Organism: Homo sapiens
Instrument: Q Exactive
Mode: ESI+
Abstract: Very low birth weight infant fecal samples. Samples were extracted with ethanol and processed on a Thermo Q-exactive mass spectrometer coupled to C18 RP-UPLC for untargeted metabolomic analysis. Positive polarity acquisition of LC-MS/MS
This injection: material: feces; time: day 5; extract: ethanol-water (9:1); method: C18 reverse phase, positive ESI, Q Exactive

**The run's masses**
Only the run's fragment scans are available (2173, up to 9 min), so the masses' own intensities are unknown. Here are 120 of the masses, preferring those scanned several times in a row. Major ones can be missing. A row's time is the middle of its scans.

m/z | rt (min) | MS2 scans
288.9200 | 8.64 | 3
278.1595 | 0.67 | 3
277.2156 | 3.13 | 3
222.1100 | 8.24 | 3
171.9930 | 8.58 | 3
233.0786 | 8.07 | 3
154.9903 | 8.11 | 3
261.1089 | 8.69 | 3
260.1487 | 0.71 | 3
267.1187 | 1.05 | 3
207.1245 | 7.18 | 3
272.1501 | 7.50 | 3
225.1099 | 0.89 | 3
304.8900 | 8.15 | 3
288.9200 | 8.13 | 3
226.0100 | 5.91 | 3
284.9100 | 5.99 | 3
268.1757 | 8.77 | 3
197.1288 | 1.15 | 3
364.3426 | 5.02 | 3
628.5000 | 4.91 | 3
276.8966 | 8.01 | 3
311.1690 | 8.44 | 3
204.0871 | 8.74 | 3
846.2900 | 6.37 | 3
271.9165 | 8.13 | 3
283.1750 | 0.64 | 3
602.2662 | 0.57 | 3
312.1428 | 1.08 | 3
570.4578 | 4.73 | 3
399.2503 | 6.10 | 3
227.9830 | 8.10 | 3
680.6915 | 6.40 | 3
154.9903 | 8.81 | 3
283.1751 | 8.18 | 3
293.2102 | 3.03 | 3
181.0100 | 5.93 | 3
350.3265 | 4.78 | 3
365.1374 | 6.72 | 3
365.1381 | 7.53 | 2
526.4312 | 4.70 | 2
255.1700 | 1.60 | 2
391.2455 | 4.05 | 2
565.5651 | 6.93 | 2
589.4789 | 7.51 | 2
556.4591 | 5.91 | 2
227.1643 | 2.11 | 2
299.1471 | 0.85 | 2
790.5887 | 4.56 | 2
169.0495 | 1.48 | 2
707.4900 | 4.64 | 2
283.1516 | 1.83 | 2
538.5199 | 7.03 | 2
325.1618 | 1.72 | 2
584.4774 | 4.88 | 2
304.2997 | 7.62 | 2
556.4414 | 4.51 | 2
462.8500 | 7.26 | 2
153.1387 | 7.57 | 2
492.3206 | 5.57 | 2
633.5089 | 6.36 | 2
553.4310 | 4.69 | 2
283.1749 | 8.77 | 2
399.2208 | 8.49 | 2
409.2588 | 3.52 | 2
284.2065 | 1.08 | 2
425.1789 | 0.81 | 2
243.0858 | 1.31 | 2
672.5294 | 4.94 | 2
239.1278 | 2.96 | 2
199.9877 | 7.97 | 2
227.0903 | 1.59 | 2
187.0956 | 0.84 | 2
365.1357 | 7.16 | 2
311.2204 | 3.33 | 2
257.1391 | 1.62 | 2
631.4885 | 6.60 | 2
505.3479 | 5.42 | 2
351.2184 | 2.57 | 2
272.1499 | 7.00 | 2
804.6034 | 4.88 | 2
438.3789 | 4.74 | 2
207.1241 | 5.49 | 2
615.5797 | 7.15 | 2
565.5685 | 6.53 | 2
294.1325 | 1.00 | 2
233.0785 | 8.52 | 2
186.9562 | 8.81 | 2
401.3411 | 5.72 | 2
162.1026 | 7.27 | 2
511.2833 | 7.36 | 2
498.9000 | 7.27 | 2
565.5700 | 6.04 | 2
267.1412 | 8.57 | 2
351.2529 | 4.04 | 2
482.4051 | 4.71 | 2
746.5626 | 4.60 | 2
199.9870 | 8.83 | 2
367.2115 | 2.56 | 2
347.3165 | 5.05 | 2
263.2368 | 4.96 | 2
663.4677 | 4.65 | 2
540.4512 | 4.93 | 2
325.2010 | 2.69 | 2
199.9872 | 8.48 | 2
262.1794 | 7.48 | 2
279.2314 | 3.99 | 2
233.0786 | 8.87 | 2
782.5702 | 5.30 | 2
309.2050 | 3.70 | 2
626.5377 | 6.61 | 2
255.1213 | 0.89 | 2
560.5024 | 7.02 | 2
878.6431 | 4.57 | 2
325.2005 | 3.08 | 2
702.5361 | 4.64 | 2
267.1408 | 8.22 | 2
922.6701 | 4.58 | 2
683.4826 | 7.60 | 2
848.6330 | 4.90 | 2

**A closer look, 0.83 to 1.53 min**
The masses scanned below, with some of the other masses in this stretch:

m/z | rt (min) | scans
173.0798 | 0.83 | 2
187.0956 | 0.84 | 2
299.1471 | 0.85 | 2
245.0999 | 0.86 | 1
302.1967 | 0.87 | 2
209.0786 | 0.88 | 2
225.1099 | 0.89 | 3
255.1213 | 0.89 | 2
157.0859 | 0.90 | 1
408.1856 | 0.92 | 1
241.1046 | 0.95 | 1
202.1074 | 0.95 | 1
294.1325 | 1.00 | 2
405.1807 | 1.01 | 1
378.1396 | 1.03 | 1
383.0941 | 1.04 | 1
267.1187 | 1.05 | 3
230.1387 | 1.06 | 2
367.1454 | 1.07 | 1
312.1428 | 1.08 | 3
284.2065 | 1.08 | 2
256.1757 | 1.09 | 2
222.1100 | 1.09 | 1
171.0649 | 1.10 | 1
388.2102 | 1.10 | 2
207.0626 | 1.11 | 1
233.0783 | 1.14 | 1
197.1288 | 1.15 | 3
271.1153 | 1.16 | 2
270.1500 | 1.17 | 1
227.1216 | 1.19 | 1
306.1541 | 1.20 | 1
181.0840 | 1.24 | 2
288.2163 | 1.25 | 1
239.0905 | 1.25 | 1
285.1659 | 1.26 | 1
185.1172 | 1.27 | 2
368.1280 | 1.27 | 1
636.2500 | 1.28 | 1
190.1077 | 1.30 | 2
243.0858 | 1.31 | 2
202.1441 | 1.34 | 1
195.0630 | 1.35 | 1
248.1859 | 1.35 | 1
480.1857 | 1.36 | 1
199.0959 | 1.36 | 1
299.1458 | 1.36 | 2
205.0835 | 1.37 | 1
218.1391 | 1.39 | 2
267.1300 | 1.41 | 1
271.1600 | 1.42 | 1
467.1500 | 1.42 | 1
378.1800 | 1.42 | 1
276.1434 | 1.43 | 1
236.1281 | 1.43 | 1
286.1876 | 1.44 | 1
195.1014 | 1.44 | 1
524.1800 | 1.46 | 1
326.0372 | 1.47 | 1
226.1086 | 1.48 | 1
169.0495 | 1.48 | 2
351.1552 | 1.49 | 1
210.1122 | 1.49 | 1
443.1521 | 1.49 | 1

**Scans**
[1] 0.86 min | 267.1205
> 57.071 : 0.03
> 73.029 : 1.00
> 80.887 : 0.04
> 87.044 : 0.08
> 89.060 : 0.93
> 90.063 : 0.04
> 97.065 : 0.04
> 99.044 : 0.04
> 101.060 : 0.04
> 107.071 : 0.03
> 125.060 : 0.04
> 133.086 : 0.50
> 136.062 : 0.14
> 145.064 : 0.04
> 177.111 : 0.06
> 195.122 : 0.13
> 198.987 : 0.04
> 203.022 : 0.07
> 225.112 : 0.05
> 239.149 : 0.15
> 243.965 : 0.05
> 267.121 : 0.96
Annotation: Ion C12H20NaO5+, likely [M+Na]+ of C12H20O5; structure open. A better scan would help confirm this. Estimated probability 0.77.
Fragment ions: 73.029 C3H5O2+; 87.044 C4H7O2+; 89.060 C4H9O2+; 99.044 C5H7O2+; 133.086 C6H13O3+; 177.111 C8H17O4+ (C4H3NaO lost); 195.122 C8H19O5+ (C4HNa lost); 225.112 C12H17O4+; 267.121 C12H20NaO5+ (precursor)

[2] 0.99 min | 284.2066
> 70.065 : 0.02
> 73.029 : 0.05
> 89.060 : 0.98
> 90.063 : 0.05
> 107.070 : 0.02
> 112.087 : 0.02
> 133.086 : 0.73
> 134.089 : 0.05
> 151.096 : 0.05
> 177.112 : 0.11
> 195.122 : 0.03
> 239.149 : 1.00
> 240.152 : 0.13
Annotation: Tentatively 3,6,9,12,15-Pentaoxaheptadecan-1-ol, CCOCCOCCOCCOCCOCCO (C12H26O6, [M+NH4]+). Estimated probability 0.55. Likely class: Organooxygen compounds.
Chance of each structure for C12H26O6 [M+NH4]+: 3,6,9,12,15-Pentaoxaheptadecan-1-ol, CCOCCOCCOCCOCCOCCO 55%; something else 45%
Fragment ions: 73.029 C3H5O2+; 89.060 C4H9O2+; 133.086 C6H13O3+; 151.096 C6H15O4+; 239.149 C10H23O6+ (C2H7N lost)

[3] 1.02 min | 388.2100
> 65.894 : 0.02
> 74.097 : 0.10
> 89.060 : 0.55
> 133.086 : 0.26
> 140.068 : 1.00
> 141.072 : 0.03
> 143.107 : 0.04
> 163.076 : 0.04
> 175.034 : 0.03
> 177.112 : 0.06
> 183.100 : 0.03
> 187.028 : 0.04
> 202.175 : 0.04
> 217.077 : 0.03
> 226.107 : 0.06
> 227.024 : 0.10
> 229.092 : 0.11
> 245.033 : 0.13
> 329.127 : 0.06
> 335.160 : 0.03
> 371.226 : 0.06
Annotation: Best ion formula, uncertain: C22H30NO5+. A better scan would help confirm this. Some main peaks are unassigned, so the spectrum may be mixed.

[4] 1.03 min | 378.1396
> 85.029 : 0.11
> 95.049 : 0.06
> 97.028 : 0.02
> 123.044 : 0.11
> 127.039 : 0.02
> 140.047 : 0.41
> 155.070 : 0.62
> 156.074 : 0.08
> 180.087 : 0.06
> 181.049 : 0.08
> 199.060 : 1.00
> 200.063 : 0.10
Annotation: [M+NH4]+ of C15H20O10: Glucosyringic acid, COc1cc(C(=O)O)cc(OC)c1OC1OC(CO)C(O)C(O)C1O, or an isomer much like it. Estimated probability 0.94. Likely class: Tannins.
Chance of each structure for C15H20O10 [M+NH4]+: Glucosyringic acid, COc1cc(C(=O)O)cc(OC)c1OC1OC(CO)C(O)C(O)C1O 40%; Benzoic acid + 1O, 2MeO, O-Hex, COc1cc(C(=O)OC2OC(CO)C(O)C(O)C2O)cc(OC)c1O 12%; something else 48%
Fragment ions: 85.029 C4H5O2+; 95.049 C6H7O+; 123.044 C7H7O2+; 140.047 C7H8O3+•; 155.070 C8H11O3+; 180.087 C6H14NO5+; 181.049 C9H9O4+; 199.060 C9H11O5+

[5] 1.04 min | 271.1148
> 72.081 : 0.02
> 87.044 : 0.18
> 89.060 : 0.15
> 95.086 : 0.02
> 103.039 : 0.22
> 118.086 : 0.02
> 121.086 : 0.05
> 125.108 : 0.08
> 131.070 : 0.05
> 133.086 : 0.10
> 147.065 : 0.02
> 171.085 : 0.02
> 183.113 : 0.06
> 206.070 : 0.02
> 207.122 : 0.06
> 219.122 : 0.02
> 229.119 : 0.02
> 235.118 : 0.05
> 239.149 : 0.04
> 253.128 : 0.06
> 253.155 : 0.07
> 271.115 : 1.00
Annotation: Probably not a sample metabolite as such: magnesium adduct ion, MgC13H20O3Na+. Estimated probability 0.53.

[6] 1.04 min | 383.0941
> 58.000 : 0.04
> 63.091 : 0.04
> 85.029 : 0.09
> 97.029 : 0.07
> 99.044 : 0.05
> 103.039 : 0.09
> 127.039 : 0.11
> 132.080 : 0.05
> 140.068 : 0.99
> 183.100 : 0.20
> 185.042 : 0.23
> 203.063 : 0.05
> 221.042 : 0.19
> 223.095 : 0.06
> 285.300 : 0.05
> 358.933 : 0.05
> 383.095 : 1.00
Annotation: Comes out with scan 4, and the two masses fit one molecule, C15H20O10, as [M+NH4]+ there and [M+Na]+ here. So this ion is probably C15H20NaO10+.

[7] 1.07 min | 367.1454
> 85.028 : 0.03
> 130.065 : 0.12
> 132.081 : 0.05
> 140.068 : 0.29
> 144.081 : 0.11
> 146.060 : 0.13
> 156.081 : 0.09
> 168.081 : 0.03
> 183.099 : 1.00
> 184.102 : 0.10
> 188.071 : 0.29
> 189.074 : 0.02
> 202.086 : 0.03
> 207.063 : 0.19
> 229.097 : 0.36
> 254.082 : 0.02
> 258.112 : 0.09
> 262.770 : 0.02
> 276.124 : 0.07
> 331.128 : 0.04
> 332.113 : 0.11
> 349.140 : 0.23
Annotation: By mass alone: 156.081 C11H10N+, 144.081 C10H10N+, 132.081 C9H10N+, 130.065 C9H8N+.

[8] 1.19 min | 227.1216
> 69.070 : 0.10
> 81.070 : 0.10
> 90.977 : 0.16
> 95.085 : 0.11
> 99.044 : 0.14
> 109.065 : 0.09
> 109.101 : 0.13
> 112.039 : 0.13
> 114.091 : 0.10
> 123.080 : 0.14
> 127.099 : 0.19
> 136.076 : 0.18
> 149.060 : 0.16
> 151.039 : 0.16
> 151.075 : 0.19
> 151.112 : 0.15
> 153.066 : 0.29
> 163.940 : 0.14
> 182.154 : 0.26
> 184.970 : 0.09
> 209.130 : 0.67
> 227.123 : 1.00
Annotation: By mass alone: 109.101 C8H13+, 95.085 C7H11+, 81.070 C6H9+, 69.070 C5H9+.

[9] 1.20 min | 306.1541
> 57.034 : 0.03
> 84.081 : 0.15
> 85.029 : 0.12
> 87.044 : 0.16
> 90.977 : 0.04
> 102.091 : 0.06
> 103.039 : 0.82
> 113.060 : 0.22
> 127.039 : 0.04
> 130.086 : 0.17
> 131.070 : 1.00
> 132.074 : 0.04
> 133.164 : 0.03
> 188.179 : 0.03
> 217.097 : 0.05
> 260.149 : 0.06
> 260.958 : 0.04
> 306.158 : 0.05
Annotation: Best ion formula, uncertain: C13H24NO7+. Estimated probability 0.51.
Fragment ions: 84.081 C5H10N+; 85.029 C4H5O2+; 87.044 C4H7O2+; 102.091 C5H12NO+; 103.039 C4H7O3+; 113.060 C6H9O2+; 130.086 C6H12NO2+; 131.070 C6H11O3+; 260.149 C12H22NO5+ (CH2O2 lost); 306.158 C13H24NO7+ (precursor)

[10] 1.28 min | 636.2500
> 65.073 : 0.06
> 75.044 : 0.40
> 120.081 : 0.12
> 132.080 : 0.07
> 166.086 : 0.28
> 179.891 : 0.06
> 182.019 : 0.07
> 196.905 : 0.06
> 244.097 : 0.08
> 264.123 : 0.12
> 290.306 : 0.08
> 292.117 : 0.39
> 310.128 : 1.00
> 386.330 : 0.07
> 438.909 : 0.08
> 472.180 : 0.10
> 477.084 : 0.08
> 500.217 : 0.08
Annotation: Ion C27H42NO16+, likely [M+H]+ of C27H41NO16; structure open. Estimated probability 0.83. Likely class: Organooxygen compounds.
Fragment ions: 75.044 C3H7O2+; 120.081 C8H10N+; 132.080 C9H10N+; 166.086 C9H12NO2+; 244.097 C14H14NO3+; 264.123 C14H18NO4+; 292.117 C15H18NO5+; 310.128 C15H20NO6+; 472.180 C21H30NO11+; 477.084 C18H21O15+

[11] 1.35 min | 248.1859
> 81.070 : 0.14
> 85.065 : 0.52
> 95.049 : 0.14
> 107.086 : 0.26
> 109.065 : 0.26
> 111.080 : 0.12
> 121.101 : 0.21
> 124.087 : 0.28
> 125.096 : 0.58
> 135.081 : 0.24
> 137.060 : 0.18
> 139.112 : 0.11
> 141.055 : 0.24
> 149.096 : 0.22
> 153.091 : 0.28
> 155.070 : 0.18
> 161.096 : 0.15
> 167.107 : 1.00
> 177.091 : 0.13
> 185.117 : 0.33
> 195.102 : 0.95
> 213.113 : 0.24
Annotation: Ion C12H26NO4+, likely [M+NH4]+ of C12H22O4; structure open. Estimated probability 0.93.
Fragment ions: 81.070 C6H9+; 85.065 C5H9O+; 95.049 C6H7O+; 107.086 C8H11+; 109.065 C7H9O+; 111.080 C7H11O+; 121.101 C9H13+; 125.096 C8H13O+; 135.081 C9H11O+; 139.112 C9H15O+; 149.096 C10H13O+; 153.091 C9H13O2+; 167.107 C10H15O2+; 185.117 C10H17O3+

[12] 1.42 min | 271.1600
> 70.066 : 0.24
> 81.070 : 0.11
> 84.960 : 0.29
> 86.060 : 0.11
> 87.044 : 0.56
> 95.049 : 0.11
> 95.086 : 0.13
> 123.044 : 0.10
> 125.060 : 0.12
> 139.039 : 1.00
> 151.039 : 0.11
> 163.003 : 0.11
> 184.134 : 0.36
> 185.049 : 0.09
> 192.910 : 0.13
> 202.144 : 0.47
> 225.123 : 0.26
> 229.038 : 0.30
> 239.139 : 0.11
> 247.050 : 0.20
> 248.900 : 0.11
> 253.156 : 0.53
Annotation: By mass alone: 86.060 C4H8NO+, 70.066 C4H8N+.

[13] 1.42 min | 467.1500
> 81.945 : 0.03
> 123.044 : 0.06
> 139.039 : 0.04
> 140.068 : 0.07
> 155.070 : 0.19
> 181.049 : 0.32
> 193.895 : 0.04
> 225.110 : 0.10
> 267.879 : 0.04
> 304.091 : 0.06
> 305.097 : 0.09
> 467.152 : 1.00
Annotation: Best ion formula, uncertain: C20H28NaO11+. A better scan would help confirm this. Estimated probability 0.77.
Fragment ions: 123.044 C7H7O2+; 139.039 C7H7O3+; 155.070 C8H11O3+; 181.049 C9H9O4+; 225.110 C10H18NaO4+; 304.091 C14H17NaO6+•; 467.152 C20H28NaO11+ (precursor)

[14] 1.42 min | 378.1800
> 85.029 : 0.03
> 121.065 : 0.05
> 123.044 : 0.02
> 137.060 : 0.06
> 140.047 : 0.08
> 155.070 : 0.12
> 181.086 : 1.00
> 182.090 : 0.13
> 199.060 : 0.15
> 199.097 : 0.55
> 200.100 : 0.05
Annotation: No annotation.

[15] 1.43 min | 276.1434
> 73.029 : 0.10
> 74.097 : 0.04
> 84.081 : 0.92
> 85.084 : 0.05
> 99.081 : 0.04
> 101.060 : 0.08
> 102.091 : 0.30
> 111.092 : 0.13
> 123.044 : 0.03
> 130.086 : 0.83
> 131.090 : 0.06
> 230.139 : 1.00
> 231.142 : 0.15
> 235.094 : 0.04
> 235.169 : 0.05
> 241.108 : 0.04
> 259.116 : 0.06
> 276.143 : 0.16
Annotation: Ion C12H22NO6+, likely [M+H]+ of C12H21NO6; structure open. Estimated probability 0.87. Likely class: Carboxylic acids and derivatives.
Fragment ions: 73.029 C3H5O2+; 84.081 C5H10N+; 101.060 C5H9O2+; 102.091 C5H12NO+; 130.086 C6H12NO2+; 230.139 C11H20NO4+ (CH2O2 lost); 259.116 C12H19O6+ (NH3 lost); 276.143 C12H22NO6+ (precursor)

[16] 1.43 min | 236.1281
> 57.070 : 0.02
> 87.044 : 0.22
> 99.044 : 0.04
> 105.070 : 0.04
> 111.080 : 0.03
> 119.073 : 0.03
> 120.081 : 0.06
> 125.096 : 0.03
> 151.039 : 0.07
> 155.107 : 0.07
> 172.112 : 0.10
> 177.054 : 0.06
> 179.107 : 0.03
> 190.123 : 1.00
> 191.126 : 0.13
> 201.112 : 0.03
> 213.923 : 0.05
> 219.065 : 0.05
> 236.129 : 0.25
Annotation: Ion C13H18NO3+, likely [M+H]+ of C13H17NO3; structure open. Estimated probability 0.98.
Chance of each structure for C13H17NO3 [M+H]+: 2-(4-oxobutylamino)-3-phenylpropanoic acid, O=CCCCNC(Cc1ccccc1)C(=O)O 7%; CC(=O)C(C)NC(Cc1ccccc1)C(=O)O (in silico) 5%; something else 88%
Fragment ions: 87.044 C4H7O2+; 105.070 C8H9+; 120.081 C8H10N+; 151.039 C8H7O3+ (C5H11N lost); 155.107 C9H15O2+ (C4H3NO lost); 172.112 C12H14N+ (CH2O2 + H2O lost); 177.054 C10H9O3+ (C3H9N lost); 190.123 C12H16NO+ (CH2O2 lost); 236.129 C13H18NO3+ (precursor)

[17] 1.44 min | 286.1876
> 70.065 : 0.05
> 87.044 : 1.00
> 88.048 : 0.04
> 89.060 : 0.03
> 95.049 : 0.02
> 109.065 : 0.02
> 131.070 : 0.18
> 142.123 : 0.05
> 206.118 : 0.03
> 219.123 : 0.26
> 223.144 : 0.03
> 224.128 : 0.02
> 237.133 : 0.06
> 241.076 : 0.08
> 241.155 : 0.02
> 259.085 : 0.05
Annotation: Best ion formula, uncertain: C11H28NO7+. A better scan would help confirm this. Estimated probability 0.60.
Fragment ions: 87.044 C4H7O2+; 131.070 C6H11O3+; 219.123 C10H19O5+; 237.133 C10H21O6+

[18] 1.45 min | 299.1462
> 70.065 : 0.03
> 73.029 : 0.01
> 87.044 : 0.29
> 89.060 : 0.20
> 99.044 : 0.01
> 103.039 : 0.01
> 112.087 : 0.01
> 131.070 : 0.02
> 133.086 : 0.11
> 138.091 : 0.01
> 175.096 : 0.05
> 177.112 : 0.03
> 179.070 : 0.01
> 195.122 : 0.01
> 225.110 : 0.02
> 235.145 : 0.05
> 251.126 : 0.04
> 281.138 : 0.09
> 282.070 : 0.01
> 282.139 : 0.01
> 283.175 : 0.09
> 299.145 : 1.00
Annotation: By mass alone: 89.060 C4H9O2+, 87.044 C4H7O2+, 70.065 C4H8N+.

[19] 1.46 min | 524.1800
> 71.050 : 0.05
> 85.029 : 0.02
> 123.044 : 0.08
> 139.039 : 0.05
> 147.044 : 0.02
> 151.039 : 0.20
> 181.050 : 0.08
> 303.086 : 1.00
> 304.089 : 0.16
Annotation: Ion C24H30NO12+, likely [M+NH4]+ of C24H26O12; structure open. Estimated probability 0.89.
Fragment ions: 71.050 C4H7O+; 123.044 C7H7O2+; 139.039 C7H7O3+; 151.039 C8H7O3+; 181.050 C9H9O4+; 303.086 C16H15O6+

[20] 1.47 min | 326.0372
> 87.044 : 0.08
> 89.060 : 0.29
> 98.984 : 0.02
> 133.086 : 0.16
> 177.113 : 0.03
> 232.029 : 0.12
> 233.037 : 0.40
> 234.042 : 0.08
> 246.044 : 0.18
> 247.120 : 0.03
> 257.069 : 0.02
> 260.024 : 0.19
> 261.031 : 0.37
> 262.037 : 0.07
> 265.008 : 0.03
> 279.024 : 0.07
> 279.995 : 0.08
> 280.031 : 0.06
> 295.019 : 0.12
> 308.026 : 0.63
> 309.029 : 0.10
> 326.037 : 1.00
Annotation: Likely Urothion, CSc1c(C(O)CO)sc2nc3nc(N)[nH]c(=O)c3nc12 (C11H11N5O3S2, [M+H]+). Estimated probability 0.74.
Chance of each structure for C11H11N5O3S2 [M+H]+: Urothion, CSc1c(C(O)CO)sc2nc3nc(N)[nH]c(=O)c3nc12 74%; something else 26%
Fragment ions: 87.044 C4H7O2+; 232.029 C9H6N5OS+ (C2H6O2S lost); 246.044 C10H8N5OS+ (CH4O2S lost); 260.024 C10H6N5O2S+; 261.031 C10H7N5O2S+•; 279.024 C10H9N5OS2+•; 279.995 C9H6N5O2S2+ (C2H6O lost); 280.031 C10H10N5OS2+ (CH2O2 lost); 295.019 C10H9N5O2S2+•; 308.026 C11H10N5O2S2+ (H2O lost); 326.037 C11H12N5O3S2+ (precursor)

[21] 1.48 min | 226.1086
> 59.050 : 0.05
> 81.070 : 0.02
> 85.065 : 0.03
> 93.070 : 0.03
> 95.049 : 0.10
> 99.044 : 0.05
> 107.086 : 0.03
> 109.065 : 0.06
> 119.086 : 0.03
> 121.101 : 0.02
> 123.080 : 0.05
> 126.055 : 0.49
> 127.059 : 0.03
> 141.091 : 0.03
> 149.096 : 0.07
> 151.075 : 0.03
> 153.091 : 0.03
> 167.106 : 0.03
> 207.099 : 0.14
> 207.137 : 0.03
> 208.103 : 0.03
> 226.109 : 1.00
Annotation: Ion C11H16NO4+, likely [M+H]+ of C11H15NO4; structure open. A better scan would help confirm this. Estimated probability 0.75.
Fragment ions: 59.050 C3H7O+; 81.070 C6H9+; 85.065 C5H9O+; 93.070 C7H9+; 95.049 C6H7O+; 99.044 C5H7O2+; 107.086 C8H11+; 109.065 C7H9O+; 119.086 C9H11+; 121.101 C9H13+; 123.080 C8H11O+; 126.055 C6H8NO2+; 141.091 C8H13O2+ (C3H3NO2 lost); 149.096 C10H13O+ (CH3NO3 lost); 151.075 C9H11O2+ (C2H5NO2 lost); 153.091 C9H13O2+ (C2H3NO2 lost); 167.106 C10H15O2+ (CHNO2 lost); 226.109 C11H16NO4+ (precursor)

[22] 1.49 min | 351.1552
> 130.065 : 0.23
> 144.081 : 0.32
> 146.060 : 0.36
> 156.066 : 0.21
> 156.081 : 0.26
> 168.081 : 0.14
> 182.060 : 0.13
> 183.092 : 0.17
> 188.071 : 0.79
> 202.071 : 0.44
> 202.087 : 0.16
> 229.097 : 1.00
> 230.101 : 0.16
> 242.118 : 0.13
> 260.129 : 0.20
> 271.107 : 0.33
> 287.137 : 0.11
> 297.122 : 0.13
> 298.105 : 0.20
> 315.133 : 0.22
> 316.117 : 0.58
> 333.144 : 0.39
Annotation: Ion C17H23N2O6+, likely [M+H]+ of C17H22N2O6; structure open. Estimated probability 0.99.
Fragment ions: 130.065 C9H8N+; 144.081 C10H10N+; 146.060 C9H8NO+; 156.066 C7H10NO3+; 156.081 C11H10N+; 168.081 C12H10N+; 182.060 C12H8NO+; 183.092 C12H11N2+; 188.071 C11H10NO2+; 202.071 C8H12NO5+; 202.087 C12H12NO2+; 229.097 C13H13N2O2+; 242.118 C15H16NO2+; 260.129 C15H18NO3+ (C2H5NO3 lost); 271.107 C15H15N2O3+; 297.122 C17H17N2O3+ (3 H2O lost); 315.133 C17H19N2O4+ (2 H2O lost); 316.117 C17H18NO5+ (H2O + NH3 lost); 333.144 C17H21N2O5+ (H2O lost)

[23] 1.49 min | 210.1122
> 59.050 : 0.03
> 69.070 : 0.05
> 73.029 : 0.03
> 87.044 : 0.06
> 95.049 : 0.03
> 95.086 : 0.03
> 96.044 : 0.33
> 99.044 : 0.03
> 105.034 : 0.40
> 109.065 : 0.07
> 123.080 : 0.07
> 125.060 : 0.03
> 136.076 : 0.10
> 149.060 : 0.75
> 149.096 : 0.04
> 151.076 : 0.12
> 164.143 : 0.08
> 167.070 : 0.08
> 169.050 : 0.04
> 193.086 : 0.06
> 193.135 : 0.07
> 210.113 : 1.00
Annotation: The ion is C11H16NO3+. Estimated probability 0.96.
Chance of each structure for C11H15NO3 [M+H]+: N,N-bis(2-hydroxyethyl)benzamide, O=C(c1ccccc1)N(CCO)CCO 21%; something else 79%
Fragment ions: 59.050 C3H7O+; 69.070 C5H9+; 73.029 C3H5O2+; 87.044 C4H7O2+; 95.049 C6H7O+; 95.086 C7H11+; 96.044 C5H6NO+; 99.044 C5H7O2+; 105.034 C7H5O+; 109.065 C7H9O+; 123.080 C8H11O+ (C3H5NO2 lost); 125.060 C7H9O2+ (C4H7NO lost); 136.076 C8H10NO+ (C3H6O2 lost); 149.060 C9H9O2+ (C2H7NO lost); 149.096 C10H13O+ (CH3NO2 lost); 151.076 C9H11O2+ (C2H5NO lost); 167.070 C9H11O3+ (C2H5N lost); 193.086 C11H13O3+ (NH3 lost); 210.113 C11H16NO3+ (precursor)

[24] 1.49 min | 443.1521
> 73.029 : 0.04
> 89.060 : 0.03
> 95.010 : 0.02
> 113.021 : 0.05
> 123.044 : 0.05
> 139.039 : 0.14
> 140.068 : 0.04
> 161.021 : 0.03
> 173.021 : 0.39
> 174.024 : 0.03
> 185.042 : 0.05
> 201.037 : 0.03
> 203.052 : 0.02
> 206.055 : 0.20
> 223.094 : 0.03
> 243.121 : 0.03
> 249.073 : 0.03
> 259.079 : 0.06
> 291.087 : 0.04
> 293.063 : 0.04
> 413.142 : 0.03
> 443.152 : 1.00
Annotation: Ion C18H28NaO11+, likely [M+Na]+ of C18H28O11; structure open. Estimated probability 0.92.
Fragment ions: 73.029 C3H5O2+; 89.060 C4H9O2+; 95.010 C3H4NaO2+; 113.021 C3H6NaO3+; 123.044 C7H7O2+; 139.039 C7H7O3+; 161.021 C7H6NaO3+; 173.021 C8H6NaO3+; 185.042 C6H10NaO5+; 201.037 C6H10NaO6+; 203.052 C6H12NaO6+; 206.055 C9H11NaO4+•; 223.094 C10H16NaO4+; 243.121 C10H20NaO5+; 249.073 C11H14NaO5+; 259.079 C9H16NaO7+; 291.087 C15H15O6+; 293.063 C12H14NaO7+; 413.142 C17H26NaO10+ (CH2O lost); 443.152 C18H28NaO11+ (precursor)

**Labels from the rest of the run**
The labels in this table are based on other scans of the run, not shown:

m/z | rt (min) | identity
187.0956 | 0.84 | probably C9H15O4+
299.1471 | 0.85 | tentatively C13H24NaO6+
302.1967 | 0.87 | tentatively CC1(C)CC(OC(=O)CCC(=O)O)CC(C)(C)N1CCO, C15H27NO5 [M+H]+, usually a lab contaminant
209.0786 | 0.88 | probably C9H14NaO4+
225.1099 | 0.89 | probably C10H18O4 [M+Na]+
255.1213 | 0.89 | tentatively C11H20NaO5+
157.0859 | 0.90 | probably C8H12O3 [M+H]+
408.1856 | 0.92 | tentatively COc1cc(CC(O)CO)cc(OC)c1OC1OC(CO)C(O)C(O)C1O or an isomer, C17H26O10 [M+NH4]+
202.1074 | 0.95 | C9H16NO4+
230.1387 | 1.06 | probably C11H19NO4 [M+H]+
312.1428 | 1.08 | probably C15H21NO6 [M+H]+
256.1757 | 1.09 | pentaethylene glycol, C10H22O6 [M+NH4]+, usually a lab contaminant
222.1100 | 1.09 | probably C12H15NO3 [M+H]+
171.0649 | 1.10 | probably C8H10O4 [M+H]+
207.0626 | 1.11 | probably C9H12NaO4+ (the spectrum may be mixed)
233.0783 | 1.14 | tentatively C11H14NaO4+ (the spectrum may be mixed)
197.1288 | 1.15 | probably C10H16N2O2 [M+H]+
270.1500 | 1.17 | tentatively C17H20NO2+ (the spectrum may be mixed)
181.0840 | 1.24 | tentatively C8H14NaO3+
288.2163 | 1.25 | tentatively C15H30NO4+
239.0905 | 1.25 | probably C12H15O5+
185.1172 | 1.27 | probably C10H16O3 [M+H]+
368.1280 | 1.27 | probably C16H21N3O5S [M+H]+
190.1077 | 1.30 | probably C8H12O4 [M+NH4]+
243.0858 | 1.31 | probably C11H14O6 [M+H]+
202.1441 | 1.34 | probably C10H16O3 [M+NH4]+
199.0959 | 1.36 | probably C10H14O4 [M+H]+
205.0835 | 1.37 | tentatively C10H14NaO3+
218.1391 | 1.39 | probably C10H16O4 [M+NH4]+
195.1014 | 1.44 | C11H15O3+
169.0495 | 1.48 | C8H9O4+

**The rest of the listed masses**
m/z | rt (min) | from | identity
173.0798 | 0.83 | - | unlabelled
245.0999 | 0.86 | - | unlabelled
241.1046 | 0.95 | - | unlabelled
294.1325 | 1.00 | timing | probably [M+H-H2O]+ of the molecule that gives 312.1428 (C15H21NO6)
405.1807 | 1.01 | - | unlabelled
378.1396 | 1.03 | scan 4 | Glucosyringic acid or an isomer, C15H20O10 [M+NH4]+
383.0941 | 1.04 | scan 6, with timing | probably [M+Na]+ of the molecule that gives 378.1396 (Glucosyringic acid or an isomer)
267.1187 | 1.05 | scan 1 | probably C12H20O5 [M+Na]+
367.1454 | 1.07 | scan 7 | unlabelled
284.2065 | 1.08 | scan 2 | tentatively 3,6,9,12,15-Pentaoxaheptadecan-1-ol, C12H26O6 [M+NH4]+, usually a lab contaminant
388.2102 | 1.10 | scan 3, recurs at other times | tentatively C22H30NO5+ (the spectrum may be mixed) (perhaps background, or a peak's tail)
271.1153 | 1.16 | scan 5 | probably a magnesium adduct ion
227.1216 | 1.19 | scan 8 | unlabelled
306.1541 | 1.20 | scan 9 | tentatively C13H24NO7+
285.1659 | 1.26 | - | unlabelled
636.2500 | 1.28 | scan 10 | probably C27H41NO16 [M+H]+
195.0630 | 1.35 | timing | probably [M+Na]+ of the molecule that gives 190.1077 (C8H12O4)
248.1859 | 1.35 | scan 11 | probably C12H22O4 [M+NH4]+
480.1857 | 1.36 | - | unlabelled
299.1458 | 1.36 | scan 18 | unlabelled
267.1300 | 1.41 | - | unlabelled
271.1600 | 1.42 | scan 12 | unlabelled
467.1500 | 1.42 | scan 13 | tentatively C20H28NaO11+
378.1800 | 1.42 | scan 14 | unlabelled
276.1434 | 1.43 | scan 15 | probably C12H21NO6 [M+H]+
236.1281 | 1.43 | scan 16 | probably C13H17NO3 [M+H]+
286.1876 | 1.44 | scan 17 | tentatively C11H28NO7+
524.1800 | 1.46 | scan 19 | probably C24H26O12 [M+NH4]+
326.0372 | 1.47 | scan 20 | likely Urothion, C11H11N5O3S2 [M+H]+
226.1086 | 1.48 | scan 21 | probably C11H15NO4 [M+H]+
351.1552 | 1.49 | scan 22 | probably C17H22N2O6 [M+H]+
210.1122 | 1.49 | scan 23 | C11H16NO3+
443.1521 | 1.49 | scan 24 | probably C18H28O11 [M+Na]+

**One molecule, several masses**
- At 1.03 min, 2 masses probably come from one molecule, Glucosyringic acid or an isomer (C15H20O10): 378.1396 [M+NH4]+ and 383.0941 [M+Na]+.
- At 1.08 min, 2 masses probably come from one molecule, C15H21NO6: 312.1428 [M+H]+ and 294.1325 [M+H-H2O]+.
- At 1.30 min, 2 masses probably come from one molecule, C8H12O4: 190.1077 [M+NH4]+ and 195.0630 [M+Na]+.